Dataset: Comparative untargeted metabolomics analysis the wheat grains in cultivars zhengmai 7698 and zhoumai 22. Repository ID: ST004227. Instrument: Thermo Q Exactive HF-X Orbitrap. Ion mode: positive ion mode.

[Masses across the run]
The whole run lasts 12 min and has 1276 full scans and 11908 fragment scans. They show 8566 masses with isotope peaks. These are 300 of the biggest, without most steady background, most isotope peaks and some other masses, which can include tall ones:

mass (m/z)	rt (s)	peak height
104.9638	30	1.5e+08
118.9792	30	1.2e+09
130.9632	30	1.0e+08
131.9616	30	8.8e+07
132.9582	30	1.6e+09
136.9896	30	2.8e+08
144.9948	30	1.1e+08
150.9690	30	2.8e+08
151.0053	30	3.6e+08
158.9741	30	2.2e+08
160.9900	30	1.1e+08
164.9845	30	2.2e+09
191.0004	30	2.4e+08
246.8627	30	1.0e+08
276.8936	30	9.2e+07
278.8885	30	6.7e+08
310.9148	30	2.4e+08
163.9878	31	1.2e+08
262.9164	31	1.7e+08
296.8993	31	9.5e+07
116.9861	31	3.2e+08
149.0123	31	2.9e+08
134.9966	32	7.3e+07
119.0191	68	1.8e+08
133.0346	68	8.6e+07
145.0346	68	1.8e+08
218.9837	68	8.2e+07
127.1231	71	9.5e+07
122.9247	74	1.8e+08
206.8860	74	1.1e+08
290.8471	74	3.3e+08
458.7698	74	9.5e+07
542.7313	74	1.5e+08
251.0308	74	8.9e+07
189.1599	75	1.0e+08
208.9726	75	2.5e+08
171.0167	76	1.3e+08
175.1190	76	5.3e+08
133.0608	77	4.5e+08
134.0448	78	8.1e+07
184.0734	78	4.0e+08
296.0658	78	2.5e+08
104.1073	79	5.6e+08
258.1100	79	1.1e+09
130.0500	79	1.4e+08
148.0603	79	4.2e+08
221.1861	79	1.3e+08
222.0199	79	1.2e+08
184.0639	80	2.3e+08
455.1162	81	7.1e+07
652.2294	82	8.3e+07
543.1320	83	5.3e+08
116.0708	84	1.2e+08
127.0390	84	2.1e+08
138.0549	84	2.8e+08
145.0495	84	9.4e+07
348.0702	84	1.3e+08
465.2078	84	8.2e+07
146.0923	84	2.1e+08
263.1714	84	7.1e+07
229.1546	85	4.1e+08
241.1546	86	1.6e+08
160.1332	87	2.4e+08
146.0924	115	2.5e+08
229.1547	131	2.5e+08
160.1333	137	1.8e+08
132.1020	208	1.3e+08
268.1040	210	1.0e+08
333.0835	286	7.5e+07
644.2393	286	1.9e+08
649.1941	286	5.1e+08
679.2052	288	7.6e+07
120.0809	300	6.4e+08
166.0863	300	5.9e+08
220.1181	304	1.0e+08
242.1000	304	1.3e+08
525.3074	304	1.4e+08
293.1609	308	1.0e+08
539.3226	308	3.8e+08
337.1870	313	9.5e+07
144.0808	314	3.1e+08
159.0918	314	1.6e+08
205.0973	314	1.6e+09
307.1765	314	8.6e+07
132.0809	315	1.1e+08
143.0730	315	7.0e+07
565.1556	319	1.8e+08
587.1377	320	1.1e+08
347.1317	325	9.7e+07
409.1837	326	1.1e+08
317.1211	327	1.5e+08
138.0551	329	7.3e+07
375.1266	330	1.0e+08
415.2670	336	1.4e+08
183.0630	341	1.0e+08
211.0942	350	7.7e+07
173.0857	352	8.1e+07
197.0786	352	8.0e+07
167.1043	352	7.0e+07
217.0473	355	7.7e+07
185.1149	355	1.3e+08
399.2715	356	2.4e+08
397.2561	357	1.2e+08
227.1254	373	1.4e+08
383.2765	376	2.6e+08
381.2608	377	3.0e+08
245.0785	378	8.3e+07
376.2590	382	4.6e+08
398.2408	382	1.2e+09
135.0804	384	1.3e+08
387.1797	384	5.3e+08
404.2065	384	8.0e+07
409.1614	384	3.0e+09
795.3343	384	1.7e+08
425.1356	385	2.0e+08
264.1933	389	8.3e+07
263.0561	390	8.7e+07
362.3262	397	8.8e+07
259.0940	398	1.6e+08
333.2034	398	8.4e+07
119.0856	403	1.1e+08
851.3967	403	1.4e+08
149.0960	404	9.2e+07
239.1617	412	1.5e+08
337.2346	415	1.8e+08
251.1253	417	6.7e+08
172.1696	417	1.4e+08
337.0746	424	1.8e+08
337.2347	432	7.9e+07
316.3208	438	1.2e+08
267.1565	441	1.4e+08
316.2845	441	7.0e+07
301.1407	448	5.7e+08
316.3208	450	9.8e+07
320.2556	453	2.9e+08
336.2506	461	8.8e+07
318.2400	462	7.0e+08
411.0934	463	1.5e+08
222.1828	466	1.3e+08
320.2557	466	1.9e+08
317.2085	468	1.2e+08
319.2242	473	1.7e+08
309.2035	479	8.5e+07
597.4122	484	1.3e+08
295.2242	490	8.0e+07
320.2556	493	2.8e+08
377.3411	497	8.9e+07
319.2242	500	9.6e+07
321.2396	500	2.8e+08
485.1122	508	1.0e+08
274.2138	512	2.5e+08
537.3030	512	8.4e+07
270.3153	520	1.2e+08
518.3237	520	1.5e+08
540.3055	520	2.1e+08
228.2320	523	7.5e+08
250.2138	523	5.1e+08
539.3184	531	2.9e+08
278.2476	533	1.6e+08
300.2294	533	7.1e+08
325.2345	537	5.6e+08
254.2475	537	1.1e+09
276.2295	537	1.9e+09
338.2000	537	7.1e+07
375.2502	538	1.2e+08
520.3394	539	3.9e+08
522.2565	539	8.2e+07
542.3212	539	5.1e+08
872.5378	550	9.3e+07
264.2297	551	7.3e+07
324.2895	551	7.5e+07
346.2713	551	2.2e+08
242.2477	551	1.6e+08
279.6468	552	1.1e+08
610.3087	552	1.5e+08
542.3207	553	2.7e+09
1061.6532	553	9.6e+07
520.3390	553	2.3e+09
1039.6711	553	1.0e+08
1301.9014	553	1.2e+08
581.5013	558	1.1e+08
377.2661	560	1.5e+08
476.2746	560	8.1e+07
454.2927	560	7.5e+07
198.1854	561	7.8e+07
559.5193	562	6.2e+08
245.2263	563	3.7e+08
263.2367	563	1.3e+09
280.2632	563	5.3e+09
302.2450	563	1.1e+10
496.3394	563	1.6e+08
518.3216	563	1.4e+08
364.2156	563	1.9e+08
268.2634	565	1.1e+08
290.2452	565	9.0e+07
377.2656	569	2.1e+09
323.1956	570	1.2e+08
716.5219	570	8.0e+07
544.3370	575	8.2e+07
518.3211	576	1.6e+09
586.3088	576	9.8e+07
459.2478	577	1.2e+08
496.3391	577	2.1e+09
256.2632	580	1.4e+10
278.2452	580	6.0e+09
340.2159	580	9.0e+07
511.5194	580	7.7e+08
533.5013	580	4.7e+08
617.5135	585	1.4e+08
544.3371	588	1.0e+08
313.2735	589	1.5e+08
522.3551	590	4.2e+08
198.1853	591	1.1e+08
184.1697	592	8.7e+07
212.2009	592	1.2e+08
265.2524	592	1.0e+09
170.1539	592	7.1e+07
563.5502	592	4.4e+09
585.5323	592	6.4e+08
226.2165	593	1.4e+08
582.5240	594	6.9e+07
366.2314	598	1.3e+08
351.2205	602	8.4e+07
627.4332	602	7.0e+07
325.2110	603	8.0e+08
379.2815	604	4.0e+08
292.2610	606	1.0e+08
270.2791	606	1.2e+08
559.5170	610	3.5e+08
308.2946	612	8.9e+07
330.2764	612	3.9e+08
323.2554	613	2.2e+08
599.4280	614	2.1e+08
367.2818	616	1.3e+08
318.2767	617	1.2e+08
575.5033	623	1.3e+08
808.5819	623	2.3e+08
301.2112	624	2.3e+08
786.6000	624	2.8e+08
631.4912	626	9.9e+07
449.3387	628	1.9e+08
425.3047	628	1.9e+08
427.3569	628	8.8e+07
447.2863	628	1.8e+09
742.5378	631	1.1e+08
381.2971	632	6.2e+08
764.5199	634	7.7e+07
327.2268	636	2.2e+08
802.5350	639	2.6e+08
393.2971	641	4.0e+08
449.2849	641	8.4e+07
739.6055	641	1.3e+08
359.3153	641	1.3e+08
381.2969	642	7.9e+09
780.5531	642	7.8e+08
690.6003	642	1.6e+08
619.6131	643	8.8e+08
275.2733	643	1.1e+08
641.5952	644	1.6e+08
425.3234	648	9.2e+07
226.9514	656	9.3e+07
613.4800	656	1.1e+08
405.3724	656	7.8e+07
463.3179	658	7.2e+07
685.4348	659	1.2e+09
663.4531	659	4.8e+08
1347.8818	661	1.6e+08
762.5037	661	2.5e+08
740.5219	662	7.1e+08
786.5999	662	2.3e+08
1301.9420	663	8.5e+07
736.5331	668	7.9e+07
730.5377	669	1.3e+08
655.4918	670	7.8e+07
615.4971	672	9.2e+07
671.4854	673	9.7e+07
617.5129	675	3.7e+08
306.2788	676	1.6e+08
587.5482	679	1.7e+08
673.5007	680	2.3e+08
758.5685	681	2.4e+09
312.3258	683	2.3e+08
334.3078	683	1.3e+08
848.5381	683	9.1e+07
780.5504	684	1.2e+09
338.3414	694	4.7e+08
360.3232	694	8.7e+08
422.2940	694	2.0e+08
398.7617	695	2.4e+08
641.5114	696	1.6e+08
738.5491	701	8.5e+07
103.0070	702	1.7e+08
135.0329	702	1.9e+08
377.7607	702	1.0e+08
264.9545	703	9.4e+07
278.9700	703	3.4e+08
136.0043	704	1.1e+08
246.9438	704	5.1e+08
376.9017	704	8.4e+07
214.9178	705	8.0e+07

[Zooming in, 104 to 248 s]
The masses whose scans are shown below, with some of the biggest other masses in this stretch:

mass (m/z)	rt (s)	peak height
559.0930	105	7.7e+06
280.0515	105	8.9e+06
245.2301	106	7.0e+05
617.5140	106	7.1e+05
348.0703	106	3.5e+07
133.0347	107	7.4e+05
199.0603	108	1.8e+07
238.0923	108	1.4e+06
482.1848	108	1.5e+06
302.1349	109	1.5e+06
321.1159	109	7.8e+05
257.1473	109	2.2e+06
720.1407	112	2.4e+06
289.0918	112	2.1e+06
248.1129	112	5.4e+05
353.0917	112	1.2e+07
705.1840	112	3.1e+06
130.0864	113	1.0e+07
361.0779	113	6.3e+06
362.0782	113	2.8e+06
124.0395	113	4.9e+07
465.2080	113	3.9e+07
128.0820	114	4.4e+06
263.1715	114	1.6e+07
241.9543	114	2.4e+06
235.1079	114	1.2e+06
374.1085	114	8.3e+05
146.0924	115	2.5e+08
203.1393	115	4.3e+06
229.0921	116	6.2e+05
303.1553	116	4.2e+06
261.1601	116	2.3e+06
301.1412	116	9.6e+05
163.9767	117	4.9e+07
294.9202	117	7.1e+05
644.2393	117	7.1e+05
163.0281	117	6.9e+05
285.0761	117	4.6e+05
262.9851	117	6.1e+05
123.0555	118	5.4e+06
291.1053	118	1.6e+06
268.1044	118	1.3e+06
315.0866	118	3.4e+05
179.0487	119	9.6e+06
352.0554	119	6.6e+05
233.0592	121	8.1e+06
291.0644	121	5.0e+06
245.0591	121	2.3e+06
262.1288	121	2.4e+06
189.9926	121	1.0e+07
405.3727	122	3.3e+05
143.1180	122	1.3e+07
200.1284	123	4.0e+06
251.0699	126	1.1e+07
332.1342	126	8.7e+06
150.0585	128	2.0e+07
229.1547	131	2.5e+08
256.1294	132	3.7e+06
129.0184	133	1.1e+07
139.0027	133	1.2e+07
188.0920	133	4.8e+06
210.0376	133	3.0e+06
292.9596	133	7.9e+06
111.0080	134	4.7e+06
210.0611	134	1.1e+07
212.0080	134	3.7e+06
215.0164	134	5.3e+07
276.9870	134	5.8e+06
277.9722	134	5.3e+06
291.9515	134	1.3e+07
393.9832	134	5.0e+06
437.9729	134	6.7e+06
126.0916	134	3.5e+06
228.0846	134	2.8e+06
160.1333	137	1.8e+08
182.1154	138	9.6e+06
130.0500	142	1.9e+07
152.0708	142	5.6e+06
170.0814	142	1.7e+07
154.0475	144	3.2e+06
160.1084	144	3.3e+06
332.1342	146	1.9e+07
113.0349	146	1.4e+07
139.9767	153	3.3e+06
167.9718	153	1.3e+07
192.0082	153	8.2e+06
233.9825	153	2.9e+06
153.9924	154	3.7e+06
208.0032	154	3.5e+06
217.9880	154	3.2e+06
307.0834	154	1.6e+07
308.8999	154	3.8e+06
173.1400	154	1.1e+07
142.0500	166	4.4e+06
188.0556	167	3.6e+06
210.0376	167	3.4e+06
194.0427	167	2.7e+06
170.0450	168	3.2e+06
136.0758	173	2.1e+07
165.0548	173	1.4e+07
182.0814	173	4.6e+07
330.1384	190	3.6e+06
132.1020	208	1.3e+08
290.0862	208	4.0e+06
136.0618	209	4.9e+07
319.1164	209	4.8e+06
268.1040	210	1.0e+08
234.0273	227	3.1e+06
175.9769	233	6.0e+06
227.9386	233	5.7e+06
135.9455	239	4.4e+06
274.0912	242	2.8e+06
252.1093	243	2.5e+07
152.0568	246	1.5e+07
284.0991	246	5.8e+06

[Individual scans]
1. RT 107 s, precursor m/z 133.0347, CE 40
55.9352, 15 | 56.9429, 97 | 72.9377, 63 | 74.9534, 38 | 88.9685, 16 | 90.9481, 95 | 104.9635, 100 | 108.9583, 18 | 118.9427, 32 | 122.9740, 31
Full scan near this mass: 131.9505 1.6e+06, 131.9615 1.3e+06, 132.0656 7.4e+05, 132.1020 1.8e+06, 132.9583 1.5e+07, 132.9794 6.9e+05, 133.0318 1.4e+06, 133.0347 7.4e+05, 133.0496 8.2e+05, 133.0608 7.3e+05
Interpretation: Likely inorganic or metal-containing ion. Estimated probability 0.80. The spectrum may be mixed.

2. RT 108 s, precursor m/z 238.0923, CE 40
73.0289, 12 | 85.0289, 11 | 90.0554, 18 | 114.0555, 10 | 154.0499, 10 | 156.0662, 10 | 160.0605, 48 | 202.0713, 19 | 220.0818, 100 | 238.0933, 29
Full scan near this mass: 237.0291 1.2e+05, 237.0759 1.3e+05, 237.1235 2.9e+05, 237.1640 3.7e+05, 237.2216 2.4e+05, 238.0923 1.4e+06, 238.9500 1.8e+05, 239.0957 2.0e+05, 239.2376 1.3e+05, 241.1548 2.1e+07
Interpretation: Likely formula C8H15NO7 ([M+H]+, ion C8H16NO7+). Estimated probability 0.94.
Assigned peaks: 73.0289 C3H5O2+; 85.0289 C4H5O2+; 90.0554 C3H8NO2+; 114.0555 C5H8NO2+; 154.0499 C7H8NO3+; 156.0662 C7H10NO3+; 160.0605 C6H10NO4+ loss of C2H6O3; 202.0713 C8H12NO5+ loss of 2 H2O; 220.0818 C8H14NO6+ loss of H2O; 238.0933 C8H16NO7+ (precursor)
Possible structures for C8H15NO7 [M+H]+ (probability): 2-(2,3,4,5,6-pentahydroxyhexylideneamino)acetic acid, O=C(O)CN=CC(O)C(O)C(O)C(O)CO 7%; CC(NC(=O)C(O)C(O)C(O)CO)C(=O)O (in silico) 6%; O=CC(NCC(=O)O)C(O)C(O)C(O)CO 6%; something else 81%

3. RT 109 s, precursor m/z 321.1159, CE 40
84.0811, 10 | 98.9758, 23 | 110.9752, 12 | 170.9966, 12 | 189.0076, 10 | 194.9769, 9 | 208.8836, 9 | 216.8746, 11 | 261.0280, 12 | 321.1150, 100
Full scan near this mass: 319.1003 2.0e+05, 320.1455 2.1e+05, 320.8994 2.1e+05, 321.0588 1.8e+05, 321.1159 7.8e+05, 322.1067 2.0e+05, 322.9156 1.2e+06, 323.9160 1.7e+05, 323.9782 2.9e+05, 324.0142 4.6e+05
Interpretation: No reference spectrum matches. Formula: undetermined. By mass alone: 84.0811 C5H10N+. Possible markers: 84.0811 (lysine or pipecolate immonium).

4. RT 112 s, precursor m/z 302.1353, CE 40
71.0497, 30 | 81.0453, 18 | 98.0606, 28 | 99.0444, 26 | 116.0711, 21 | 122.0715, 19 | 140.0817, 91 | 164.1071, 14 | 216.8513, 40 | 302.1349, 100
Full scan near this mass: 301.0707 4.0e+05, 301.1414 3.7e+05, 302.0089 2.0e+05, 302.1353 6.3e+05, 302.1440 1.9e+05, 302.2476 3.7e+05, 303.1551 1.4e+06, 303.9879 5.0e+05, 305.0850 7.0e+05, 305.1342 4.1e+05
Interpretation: Ion formula probably C12H20N3O6+. Estimated probability 0.51. The spectrum may be mixed.
Assigned peaks: 71.0497 C4H7O+; 81.0453 C4H5N2+; 98.0606 C5H8NO+; 99.0444 C5H7O2+; 116.0711 C5H10NO2+; 122.0715 C6H8N3+; 140.0817 C6H10N3O+; 164.1071 C10H14NO+; 302.1349 C12H20N3O6+ (precursor)

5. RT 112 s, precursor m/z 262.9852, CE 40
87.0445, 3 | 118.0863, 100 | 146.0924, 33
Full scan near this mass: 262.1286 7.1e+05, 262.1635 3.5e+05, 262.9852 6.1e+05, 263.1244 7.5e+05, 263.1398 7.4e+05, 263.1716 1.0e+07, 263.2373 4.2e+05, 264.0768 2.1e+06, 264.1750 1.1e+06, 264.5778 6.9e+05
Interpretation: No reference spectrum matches. Formula: undetermined. The spectrum may be mixed.

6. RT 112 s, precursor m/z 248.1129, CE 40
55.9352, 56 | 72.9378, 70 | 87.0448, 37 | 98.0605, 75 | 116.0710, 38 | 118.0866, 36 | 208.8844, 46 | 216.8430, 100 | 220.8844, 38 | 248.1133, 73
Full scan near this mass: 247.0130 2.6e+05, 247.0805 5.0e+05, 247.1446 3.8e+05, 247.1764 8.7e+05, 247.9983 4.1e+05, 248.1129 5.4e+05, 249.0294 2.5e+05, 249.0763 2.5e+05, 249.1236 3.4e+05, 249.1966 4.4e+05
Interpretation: Ion formula probably C10H18NO6+. This scan alone may not settle the call. Much of the strong signal is not assigned to this ion. The spectrum may be mixed.

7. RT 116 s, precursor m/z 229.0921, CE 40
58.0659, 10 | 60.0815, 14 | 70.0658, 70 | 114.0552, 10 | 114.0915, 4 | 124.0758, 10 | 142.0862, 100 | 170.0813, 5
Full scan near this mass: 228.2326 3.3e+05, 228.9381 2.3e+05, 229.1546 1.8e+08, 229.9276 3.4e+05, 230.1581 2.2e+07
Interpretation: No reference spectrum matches. Formula: undetermined. By mass alone: 114.0552 C5H8NO2+, 70.0658 C4H8N+, 60.0815 C3H10N+, 58.0659 C3H8N+. Possible markers: 70.0658 (proline immonium). The spectrum may be mixed.

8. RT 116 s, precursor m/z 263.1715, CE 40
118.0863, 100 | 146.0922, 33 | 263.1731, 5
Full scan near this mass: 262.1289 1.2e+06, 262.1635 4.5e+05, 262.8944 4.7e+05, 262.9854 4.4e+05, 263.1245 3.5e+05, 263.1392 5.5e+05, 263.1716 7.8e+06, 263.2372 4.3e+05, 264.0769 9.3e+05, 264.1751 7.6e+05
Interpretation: Ion formula probably C10H23N4O4+. Another ion of the same compound would help confirm this. Estimated probability 0.67.
Assigned peaks: 118.0863 C5H12NO2+; 146.0922 C5H12N3O2+; 263.1731 C10H23N4O4+ (precursor)

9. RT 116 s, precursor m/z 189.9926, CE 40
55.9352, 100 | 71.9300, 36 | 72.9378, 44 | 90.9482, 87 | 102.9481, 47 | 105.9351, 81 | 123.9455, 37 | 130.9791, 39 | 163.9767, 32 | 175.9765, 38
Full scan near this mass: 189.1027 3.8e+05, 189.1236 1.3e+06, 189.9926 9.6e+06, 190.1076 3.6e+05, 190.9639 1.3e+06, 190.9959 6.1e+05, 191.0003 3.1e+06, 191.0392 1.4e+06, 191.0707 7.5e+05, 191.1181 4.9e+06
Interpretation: Likely inorganic or metal-containing ion. Estimated probability 0.80.

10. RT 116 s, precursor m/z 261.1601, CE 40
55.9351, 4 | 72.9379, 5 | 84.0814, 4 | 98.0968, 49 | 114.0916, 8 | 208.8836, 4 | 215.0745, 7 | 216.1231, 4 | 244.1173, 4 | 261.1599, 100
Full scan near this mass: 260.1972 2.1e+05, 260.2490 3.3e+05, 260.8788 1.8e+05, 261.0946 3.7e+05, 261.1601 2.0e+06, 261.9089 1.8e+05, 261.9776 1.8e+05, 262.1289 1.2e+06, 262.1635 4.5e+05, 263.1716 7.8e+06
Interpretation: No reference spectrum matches. Tentative formulas, best first: C15H21N2O2+ 0.29. By mass alone: 114.0916 C6H12NO+, 98.0968 C6H12N+, 84.0814 C5H10N+.

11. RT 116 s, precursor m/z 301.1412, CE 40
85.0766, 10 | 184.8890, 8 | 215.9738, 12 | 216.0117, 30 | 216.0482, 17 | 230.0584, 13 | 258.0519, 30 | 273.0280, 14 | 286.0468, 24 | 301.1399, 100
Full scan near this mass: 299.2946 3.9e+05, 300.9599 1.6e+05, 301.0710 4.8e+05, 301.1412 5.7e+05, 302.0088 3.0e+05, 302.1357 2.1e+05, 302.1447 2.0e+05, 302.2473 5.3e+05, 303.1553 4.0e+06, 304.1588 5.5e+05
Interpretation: Ion formula probably C16H22NaO4+. Another ion of the same compound would help confirm this. The spectrum may be mixed.

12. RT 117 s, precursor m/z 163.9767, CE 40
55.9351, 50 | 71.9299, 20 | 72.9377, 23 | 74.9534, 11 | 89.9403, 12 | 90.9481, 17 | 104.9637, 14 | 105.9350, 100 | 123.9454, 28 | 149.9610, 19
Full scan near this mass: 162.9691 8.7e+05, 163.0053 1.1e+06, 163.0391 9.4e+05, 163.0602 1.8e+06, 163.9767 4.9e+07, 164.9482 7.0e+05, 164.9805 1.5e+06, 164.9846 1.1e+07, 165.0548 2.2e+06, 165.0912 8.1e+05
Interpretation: Likely inorganic or metal-containing ion. Estimated probability 0.80.

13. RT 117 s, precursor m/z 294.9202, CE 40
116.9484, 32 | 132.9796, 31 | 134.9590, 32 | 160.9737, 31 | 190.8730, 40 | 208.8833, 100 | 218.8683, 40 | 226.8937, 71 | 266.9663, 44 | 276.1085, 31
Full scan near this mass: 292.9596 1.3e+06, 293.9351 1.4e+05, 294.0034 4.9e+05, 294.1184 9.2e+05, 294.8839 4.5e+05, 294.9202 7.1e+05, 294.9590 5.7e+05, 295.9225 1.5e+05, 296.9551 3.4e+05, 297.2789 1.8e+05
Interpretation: Likely inorganic or metal-containing ion. Estimated probability 0.80. The spectrum may be mixed.

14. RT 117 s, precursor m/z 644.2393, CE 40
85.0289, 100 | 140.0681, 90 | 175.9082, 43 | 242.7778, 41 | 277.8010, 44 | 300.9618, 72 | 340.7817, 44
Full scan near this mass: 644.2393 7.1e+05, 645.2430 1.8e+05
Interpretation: Ion formula probably C25H42NO18+. Much of the strong signal is not assigned to this ion.

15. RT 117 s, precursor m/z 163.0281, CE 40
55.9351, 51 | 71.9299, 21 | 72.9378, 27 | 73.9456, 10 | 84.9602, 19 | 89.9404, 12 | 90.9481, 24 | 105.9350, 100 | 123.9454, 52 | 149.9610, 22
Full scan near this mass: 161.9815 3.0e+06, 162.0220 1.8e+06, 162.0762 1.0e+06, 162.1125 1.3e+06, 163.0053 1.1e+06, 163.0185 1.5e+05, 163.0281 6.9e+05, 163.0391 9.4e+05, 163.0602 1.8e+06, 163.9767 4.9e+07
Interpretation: Likely inorganic or metal-containing ion. Estimated probability 0.80. The spectrum may be mixed.

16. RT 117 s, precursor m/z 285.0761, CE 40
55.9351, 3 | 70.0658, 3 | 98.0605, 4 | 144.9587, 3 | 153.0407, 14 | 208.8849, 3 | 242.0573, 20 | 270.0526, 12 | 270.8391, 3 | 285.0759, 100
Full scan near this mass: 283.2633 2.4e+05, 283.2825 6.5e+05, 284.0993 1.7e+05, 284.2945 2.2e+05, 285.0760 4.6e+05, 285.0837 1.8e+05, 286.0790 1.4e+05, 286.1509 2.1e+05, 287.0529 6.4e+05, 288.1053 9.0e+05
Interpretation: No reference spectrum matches. Formula: undetermined. By mass alone: 98.0605 C5H8NO+, 70.0658 C4H8N+. Possible markers: 70.0658 (proline immonium).

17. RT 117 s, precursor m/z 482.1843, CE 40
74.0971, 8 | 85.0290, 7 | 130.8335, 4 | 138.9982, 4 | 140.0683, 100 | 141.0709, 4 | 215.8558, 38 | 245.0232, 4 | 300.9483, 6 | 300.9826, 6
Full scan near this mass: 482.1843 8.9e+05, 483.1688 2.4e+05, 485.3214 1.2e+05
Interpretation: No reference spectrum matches. Formula: undetermined. By mass alone: 85.0290 C4H5O2+, 74.0971 C4H12N+.

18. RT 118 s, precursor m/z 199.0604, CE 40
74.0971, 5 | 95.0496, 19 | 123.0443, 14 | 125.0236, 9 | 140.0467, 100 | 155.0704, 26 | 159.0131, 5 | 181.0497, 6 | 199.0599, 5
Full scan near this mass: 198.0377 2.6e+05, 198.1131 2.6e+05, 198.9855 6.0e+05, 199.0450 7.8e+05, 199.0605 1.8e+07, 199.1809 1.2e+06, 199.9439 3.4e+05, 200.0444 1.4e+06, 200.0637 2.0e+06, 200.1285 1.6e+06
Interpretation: Neutral formula C9H10O5 ([M+H]+); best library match Syringic acid, SMILES COc1cc(C(=O)O)cc(OC)c1O. Compound class: Benzene and substituted derivatives.
Assigned peaks: 95.0496 C6H7O+; 123.0443 C7H7O2+ loss of C2H4O3; 125.0236 C6H5O3+ loss of C3H6O2; 140.0467 C7H8O3+•; 155.0704 C8H11O3+ loss of CO2; 181.0497 C9H9O4+ loss of H2O; 199.0599 C9H11O5+ (precursor)

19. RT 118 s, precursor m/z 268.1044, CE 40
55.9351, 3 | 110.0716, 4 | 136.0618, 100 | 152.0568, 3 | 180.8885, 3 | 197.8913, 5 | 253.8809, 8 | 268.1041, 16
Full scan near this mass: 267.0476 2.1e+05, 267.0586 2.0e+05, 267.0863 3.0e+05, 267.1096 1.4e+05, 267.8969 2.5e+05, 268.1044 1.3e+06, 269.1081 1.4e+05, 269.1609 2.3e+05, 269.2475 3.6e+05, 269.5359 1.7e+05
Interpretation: Likely Adenosine, Nc1ncnc2c1ncn2C1OC(CO)C(O)C1O (C10H13N5O4, [M+H]+). Estimated probability 0.74. Class: Purine nucleosides. This scan alone may not settle the call.
Assigned peaks: 136.0618 C5H6N5+ protonated adenine; 268.1041 C10H14N5O4+ (precursor)
Possible structures for C10H13N5O4 [M+H]+ (probability): Adenosine, Nc1ncnc2c1ncn2C1OC(CO)C(O)C1O 74%; something else 26%

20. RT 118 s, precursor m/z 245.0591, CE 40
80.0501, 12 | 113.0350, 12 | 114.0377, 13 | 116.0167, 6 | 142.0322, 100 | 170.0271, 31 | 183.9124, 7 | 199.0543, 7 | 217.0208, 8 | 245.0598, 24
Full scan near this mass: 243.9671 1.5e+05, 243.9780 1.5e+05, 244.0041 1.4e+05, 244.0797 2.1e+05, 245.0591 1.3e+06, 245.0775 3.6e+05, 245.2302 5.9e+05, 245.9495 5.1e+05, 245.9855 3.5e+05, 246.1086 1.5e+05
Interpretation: Ion formula probably C9H13N2O4S+. Estimated probability 0.81. Class: Carboxylic acids and derivatives.
Assigned peaks: 80.0501 C5H6N+; 113.0350 C4H5N2O2+; 114.0377 C5H8NS+; 116.0167 C4H6NOS+; 142.0322 C6H8NOS+; 170.0271 C7H8NO2S+ loss of C2H5NO2; 199.0543 C8H11N2O2S+ loss of CH2O2; 245.0598 C9H13N2O4S+ (precursor)

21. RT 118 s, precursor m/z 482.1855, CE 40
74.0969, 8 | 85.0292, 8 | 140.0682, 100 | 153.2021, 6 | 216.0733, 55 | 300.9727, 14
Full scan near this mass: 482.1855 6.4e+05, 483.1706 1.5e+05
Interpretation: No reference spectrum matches. Formula: undetermined. By mass alone: 85.0292 C4H5O2+, 74.0969 C4H12N+.

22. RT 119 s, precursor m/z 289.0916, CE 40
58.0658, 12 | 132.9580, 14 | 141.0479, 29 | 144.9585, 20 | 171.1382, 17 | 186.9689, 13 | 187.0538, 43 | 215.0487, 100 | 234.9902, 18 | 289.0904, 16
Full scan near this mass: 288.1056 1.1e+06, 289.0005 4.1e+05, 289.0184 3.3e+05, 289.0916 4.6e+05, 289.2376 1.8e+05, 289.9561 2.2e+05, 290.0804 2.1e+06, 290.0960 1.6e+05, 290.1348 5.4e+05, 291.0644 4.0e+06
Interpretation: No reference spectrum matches. Formula: undetermined. By mass alone: 58.0658 C3H8N+. The spectrum may be mixed.

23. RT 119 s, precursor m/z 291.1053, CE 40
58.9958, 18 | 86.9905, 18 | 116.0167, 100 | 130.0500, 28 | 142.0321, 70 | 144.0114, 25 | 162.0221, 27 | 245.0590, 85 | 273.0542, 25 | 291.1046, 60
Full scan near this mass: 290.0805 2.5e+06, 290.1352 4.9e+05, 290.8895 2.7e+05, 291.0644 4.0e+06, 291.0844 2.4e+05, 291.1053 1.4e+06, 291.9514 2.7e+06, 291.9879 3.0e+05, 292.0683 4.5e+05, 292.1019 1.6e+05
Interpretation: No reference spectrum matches. Formula: undetermined. By mass alone: 130.0500 C5H8NO3+. The spectrum may be mixed.

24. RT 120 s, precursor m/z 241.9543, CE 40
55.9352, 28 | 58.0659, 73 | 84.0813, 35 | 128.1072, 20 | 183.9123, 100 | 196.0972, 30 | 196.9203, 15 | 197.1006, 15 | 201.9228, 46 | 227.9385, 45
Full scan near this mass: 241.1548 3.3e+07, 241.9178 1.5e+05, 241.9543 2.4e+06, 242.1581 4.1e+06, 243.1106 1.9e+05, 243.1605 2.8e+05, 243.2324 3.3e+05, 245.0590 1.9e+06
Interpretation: Probably not a sample metabolite as such: iron adduct ion, FeC4H10O6S+. Estimated probability 0.90. The spectrum may be mixed.

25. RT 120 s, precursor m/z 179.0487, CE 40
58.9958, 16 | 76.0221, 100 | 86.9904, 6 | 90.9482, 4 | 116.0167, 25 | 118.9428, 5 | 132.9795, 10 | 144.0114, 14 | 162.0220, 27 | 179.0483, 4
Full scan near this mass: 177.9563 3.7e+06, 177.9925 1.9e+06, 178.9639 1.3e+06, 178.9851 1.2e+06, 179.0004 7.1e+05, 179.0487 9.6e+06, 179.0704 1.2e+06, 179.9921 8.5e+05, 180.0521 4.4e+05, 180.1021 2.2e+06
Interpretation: Level 3: C5H10N2O3S | [M+H]+ | Cys-gly or isomer | NC(CS)C(O)=NCC(=O)O. Compound class: Organic acids and derivatives > Carboxylic acids and derivatives.
Assigned peaks: 58.9958 C2H3S+; 76.0221 C2H6NS+; 86.9904 C3H3OS+ loss of C2H8N2O2; 116.0167 C4H6NOS+ loss of CH5NO2; 144.0114 C5H6NO2S+ loss of H2O + NH3; 162.0220 C5H8NO3S+ loss of NH3; 179.0483 C5H11N2O3S+ (precursor)

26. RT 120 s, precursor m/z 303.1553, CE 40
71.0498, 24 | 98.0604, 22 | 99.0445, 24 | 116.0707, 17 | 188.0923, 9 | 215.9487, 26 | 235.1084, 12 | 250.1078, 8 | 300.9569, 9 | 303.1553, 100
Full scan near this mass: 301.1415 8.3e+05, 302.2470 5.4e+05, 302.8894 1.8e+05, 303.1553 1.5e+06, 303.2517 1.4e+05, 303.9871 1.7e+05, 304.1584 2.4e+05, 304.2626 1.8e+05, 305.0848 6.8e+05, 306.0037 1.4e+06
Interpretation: Ion formula C13H23N2O6+; adduct and structure open. Estimated probability 0.97.
Assigned peaks: 71.0498 C4H7O+; 98.0604 C5H8NO+; 99.0445 C5H7O2+; 116.0707 C5H10NO2+; 188.0923 C8H14NO4+; 235.1084 C12H15N2O3+; 250.1078 C13H16NO4+ loss of 2 H2O + NH3; 303.1553 C13H23N2O6+ (precursor)

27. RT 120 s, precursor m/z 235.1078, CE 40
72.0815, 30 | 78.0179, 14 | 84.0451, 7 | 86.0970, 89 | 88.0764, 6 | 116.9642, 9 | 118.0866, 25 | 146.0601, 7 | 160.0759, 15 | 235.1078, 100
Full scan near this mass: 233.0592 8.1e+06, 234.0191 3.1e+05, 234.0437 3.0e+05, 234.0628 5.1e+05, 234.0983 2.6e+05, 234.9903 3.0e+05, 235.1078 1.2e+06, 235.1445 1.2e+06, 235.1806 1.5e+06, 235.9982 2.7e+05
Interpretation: Ion formula probably C12H15N2O3+. The spectrum may be mixed.

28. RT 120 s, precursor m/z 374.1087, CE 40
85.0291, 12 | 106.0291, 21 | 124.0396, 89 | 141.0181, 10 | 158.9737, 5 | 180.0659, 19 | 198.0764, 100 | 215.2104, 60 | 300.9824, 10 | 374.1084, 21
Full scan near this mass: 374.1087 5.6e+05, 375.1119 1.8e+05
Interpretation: Likely formula C15H19NO10 ([M+H]+, ion C15H20NO10+). Estimated probability 0.93. Class: Organooxygen compounds.
Assigned peaks: 85.0291 C4H5O2+; 106.0291 C6H4NO+; 124.0396 C6H6NO2+; 141.0181 C6H5O4+; 180.0659 C9H10NO3+; 198.0764 C9H12NO4+; 374.1084 C15H20NO10+ (precursor)
Possible structures for C15H19NO10 [M+H]+ (probability): O=C(OCC(O)COC1OC(C(=O)O)C(O)C(O)C1O)c1cccnc1 (in silico) 15%; O=C(OCC(CO)OC1OC(C(=O)O)C(O)C(O)C1O)c1cccnc1 (in silico) 6%; something else 79%

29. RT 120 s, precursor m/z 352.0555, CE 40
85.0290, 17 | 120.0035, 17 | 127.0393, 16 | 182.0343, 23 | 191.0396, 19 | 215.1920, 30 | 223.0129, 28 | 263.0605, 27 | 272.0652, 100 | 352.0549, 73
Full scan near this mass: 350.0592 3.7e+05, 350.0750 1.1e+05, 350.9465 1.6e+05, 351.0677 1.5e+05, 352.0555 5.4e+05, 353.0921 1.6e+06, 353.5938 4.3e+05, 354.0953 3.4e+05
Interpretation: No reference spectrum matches. Formula: undetermined. Mass differences fit C5H7NO3 to 223.0129. By mass alone: 127.0393 C6H7O3+, 85.0290 C4H5O2+.

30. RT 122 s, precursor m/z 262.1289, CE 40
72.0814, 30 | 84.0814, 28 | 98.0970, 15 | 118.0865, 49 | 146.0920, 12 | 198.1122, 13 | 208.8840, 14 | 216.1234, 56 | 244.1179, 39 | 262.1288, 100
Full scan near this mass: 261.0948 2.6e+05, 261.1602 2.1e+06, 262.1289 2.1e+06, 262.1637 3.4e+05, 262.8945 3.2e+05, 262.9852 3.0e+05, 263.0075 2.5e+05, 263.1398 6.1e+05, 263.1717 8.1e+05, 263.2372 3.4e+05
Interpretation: Ion formula C11H20NO6+; adduct and structure open. Estimated probability 1.00. Class: Carboxylic acids and derivatives.
Assigned peaks: 72.0814 C4H10N+; 84.0814 C5H10N+; 98.0970 C6H12N+; 118.0865 C5H12NO2+; 198.1122 C10H16NO3+ loss of CH2O2 + H2O; 216.1234 C10H18NO4+ loss of CH2O2; 244.1179 C11H18NO5+ loss of H2O; 262.1288 C11H20NO6+ (precursor)

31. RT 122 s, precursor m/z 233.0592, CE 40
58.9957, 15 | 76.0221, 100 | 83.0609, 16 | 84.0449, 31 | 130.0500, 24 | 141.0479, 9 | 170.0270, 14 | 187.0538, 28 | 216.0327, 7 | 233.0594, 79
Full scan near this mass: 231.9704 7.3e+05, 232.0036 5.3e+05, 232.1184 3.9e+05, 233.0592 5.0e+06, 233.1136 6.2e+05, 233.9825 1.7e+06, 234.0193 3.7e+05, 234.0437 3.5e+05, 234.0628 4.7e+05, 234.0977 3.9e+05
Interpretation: Ion formula C8H13N2O4S+; adduct and structure open. Estimated probability 1.00. Class: Carboxylic acids and derivatives.
Assigned peaks: 58.9957 C2H3S+; 76.0221 C2H6NS+; 83.0609 C4H7N2+; 84.0449 C4H6NO+; 130.0500 C5H8NO3+; 141.0479 C6H9N2S+ loss of C2H4O4; 170.0270 C7H8NO2S+ loss of CH5NO2; 187.0538 C7H11N2O2S+ loss of CH2O2; 216.0327 C8H10NO4S+ loss of NH3; 233.0594 C8H13N2O4S+ (precursor)

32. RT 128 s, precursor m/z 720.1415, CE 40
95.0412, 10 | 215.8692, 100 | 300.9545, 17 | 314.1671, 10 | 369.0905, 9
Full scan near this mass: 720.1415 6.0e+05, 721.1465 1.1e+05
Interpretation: Formula C33H34BrF2N5O4 ([M+K]+), rings plus double bonds: 18. No structure assigned.
Assigned peaks: 95.0412 C2H5F2N2+; 215.8692 C3BrKNO3+

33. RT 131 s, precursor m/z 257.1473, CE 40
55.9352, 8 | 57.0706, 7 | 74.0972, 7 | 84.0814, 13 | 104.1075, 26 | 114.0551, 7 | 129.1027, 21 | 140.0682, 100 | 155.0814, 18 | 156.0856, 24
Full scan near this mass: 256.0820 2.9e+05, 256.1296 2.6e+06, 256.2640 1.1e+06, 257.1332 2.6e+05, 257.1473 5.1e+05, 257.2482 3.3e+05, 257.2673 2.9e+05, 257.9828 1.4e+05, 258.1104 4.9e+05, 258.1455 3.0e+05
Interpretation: Ion formula C10H22N2NaO4+; adduct and structure open. This scan alone may not settle the call. Estimated probability 0.95. The spectrum may be mixed.
Assigned peaks: 57.0706 C4H9+; 74.0972 C4H12N+; 84.0814 C5H10N+; 104.1075 C5H14NO+; 114.0551 C5H8NO2+; 129.1027 C6H13N2O+; 140.0682 C5H11NNaO2+; 155.0814 C7H11N2O2+

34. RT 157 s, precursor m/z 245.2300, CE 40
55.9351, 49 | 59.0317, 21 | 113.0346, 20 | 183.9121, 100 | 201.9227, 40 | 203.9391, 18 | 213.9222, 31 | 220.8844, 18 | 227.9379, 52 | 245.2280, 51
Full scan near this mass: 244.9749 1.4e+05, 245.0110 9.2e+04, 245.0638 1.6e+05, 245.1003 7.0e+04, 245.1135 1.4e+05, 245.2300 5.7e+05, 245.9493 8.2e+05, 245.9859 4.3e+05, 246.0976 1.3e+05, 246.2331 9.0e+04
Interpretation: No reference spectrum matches. Formula: undetermined. The spectrum may be mixed.

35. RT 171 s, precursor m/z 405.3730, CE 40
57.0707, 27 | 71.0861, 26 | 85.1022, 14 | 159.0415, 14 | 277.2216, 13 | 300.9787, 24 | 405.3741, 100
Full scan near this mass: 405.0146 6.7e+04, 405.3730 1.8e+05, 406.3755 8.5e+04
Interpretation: Ion formula probably C27H49O2+. This scan alone may not settle the call. Estimated probability 0.79.
Assigned peaks: 57.0707 C4H9+; 71.0861 C5H11+; 85.1022 C6H13+; 405.3741 C27H49O2+ (precursor)

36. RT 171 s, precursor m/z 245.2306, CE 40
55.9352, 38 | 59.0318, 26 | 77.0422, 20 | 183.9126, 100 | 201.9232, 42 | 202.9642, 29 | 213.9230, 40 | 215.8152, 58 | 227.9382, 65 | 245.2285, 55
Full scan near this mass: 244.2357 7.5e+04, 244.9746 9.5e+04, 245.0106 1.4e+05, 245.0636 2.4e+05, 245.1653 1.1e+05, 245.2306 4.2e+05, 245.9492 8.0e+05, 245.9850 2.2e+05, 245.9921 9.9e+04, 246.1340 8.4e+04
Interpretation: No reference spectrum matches. Formula: undetermined. The spectrum may be mixed.

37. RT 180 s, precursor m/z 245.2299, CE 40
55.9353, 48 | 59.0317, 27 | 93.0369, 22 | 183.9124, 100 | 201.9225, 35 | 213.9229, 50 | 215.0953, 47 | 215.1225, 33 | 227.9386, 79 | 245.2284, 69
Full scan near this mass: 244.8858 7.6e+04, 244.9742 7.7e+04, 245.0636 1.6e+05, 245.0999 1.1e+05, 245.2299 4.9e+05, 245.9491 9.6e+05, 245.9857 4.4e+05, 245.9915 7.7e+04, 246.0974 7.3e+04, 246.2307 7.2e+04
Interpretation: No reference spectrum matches. Formula: undetermined. The spectrum may be mixed.

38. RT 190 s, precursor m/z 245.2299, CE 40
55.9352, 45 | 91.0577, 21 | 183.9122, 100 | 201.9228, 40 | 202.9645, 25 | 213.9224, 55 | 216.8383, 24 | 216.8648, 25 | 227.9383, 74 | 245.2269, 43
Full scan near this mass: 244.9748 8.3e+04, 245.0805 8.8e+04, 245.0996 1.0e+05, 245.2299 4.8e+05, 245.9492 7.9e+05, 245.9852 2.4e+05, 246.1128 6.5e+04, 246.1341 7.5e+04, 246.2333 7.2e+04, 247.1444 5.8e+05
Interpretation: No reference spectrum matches. Formula: undetermined. The spectrum may be mixed.

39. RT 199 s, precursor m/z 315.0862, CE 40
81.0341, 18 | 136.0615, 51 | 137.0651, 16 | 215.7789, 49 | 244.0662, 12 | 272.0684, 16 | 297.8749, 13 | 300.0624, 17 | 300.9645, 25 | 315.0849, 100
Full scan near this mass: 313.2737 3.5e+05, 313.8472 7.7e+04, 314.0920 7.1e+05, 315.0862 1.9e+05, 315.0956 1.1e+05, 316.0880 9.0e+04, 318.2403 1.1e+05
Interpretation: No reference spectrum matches. Formula: undetermined. By mass alone: 81.0341 C5H5O+.

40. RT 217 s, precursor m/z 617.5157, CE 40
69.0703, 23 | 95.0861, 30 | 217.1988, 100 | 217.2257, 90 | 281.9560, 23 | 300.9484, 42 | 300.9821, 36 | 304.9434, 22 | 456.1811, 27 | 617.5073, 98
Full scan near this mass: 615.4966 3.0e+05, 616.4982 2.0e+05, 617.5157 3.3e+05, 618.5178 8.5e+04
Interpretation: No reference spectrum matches. Formula: undetermined. By mass alone: 95.0861 C7H11+, 69.0703 C5H9+.

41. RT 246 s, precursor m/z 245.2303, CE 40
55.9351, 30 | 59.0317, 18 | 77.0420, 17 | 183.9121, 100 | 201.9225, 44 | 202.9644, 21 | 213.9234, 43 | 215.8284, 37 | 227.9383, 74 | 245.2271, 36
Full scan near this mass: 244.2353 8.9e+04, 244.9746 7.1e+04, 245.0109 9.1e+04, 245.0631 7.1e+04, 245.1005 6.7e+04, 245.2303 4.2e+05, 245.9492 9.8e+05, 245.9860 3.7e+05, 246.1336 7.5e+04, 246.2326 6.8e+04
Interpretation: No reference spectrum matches. Formula: undetermined. The spectrum may be mixed.

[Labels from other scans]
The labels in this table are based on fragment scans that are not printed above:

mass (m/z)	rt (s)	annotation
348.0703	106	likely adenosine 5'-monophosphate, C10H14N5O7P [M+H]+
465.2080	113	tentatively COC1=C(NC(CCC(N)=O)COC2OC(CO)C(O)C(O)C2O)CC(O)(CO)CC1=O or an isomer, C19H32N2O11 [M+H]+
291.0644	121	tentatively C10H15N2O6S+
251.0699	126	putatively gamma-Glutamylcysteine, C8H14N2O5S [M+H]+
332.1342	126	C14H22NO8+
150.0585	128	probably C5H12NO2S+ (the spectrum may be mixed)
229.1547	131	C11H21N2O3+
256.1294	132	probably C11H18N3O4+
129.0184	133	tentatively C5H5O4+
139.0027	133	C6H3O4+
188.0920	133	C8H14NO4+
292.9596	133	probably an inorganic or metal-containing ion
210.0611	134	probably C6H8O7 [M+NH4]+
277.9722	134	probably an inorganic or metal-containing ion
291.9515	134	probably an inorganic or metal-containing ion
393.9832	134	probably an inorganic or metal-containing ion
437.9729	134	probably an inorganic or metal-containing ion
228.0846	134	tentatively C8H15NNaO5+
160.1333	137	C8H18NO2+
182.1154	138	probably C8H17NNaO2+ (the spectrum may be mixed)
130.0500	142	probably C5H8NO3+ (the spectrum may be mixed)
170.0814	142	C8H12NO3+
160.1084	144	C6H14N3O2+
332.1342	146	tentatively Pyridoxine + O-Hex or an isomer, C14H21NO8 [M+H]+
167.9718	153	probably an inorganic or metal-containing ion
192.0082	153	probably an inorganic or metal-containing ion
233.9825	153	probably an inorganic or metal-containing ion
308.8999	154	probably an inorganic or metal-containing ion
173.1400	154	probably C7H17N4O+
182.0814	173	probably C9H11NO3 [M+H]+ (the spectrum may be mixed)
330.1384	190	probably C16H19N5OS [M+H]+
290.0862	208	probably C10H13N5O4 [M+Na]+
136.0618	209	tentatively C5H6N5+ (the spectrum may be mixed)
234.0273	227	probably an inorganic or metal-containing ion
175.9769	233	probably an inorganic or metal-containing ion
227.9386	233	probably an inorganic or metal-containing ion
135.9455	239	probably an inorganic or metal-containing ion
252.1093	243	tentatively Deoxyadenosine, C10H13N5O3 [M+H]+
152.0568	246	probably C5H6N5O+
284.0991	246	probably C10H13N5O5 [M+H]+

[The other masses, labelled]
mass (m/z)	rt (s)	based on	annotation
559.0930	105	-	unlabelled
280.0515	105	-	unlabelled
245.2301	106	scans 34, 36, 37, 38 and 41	unlabelled
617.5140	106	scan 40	unlabelled
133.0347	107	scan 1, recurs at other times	probably an inorganic or metal-containing ion (perhaps background, or a peak's tail)
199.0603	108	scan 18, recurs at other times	putatively Syringic acid, C9H10O5 [M+H]+ (perhaps background, or a peak's tail)
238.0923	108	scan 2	probably C8H15NO7 [M+H]+
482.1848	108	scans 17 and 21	unlabelled
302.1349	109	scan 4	tentatively C12H20N3O6+ (the spectrum may be mixed)
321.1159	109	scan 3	unlabelled
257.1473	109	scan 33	probably C10H22N2NaO4+ (the spectrum may be mixed)
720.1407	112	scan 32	probably C33H34BrF2N5O4 [M+K]+
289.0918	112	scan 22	unlabelled
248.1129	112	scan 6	tentatively C10H18NO6+ (the spectrum may be mixed)
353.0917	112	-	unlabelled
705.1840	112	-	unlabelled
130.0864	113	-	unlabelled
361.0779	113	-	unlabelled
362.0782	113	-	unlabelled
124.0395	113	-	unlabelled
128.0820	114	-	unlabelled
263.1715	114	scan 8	tentatively C10H23N4O4+
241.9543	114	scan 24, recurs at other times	probably an iron adduct ion (perhaps background, or a peak's tail)
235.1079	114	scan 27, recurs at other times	tentatively C12H15N2O3+ (the spectrum may be mixed) (perhaps background, or a peak's tail)
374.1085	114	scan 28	probably C15H19NO10 [M+H]+
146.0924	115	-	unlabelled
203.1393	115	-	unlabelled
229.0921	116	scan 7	unlabelled
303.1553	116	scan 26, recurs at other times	C13H23N2O6+ (perhaps background, or a peak's tail)
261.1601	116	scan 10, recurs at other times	unlabelled (perhaps background, or a peak's tail)
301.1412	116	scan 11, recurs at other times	tentatively C16H22NaO4+ (the spectrum may be mixed) (perhaps background, or a peak's tail)
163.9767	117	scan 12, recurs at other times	probably an inorganic or metal-containing ion (perhaps background, or a peak's tail)
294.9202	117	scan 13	probably an inorganic or metal-containing ion
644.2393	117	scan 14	tentatively C25H42NO18+ (the spectrum may be mixed)
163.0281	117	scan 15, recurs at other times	probably an inorganic or metal-containing ion (perhaps background, or a peak's tail)
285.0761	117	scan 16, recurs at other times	unlabelled (perhaps background, or a peak's tail)
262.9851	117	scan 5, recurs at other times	unlabelled (perhaps background, or a peak's tail)
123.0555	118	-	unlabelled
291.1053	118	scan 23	unlabelled
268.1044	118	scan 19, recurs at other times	likely Adenosine, C10H13N5O4 [M+H]+ (perhaps background, or a peak's tail)
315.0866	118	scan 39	unlabelled
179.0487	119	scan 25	tentatively Cys-gly or an isomer, C5H10N2O3S [M+H]+
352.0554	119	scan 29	unlabelled
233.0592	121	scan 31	C8H13N2O4S+
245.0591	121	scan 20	tentatively C9H13N2O4S+
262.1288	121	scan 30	C11H20NO6+
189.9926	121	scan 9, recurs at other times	probably an inorganic or metal-containing ion (perhaps background, or a peak's tail)
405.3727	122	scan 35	tentatively C27H49O2+
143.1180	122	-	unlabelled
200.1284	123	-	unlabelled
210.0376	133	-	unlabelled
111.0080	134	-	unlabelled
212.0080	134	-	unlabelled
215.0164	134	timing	probably [M+Na]+ of the molecule that gives 210.0611 (C6H8O7)
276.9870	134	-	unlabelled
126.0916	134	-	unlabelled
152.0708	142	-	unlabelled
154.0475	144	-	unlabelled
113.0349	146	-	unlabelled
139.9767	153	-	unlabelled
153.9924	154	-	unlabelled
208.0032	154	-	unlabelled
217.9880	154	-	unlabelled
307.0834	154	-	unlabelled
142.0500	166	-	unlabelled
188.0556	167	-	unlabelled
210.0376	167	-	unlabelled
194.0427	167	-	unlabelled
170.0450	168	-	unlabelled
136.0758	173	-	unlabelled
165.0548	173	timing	probably [M+H-NH3]+ of the molecule that gives 182.0814 (C9H11NO3)
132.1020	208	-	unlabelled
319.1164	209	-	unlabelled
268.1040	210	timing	probably [M+H]+ of the molecule that gives 290.0862 (C10H13N5O4)
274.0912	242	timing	probably [M+Na]+ of the molecule that gives 252.1093 (tentatively Deoxyadenosine)

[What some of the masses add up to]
- At 134 s, 2 masses probably come from one molecule, C6H8O7: 210.0611 [M+NH4]+ and 215.0164 [M+Na]+.
- At 173 s, 2 masses probably come from one molecule, C9H11NO3: 182.0814 [M+H]+ and 165.0548 [M+H-NH3]+.
- At 208 s, 2 masses probably come from one molecule, C10H13N5O4: 290.0862 [M+Na]+ and 268.1040 [M+H]+.
- At 243 s, 2 masses probably come from one molecule, tentatively Deoxyadenosine (C10H13N5O3): 252.1093 [M+H]+ and 274.0912 [M+Na]+.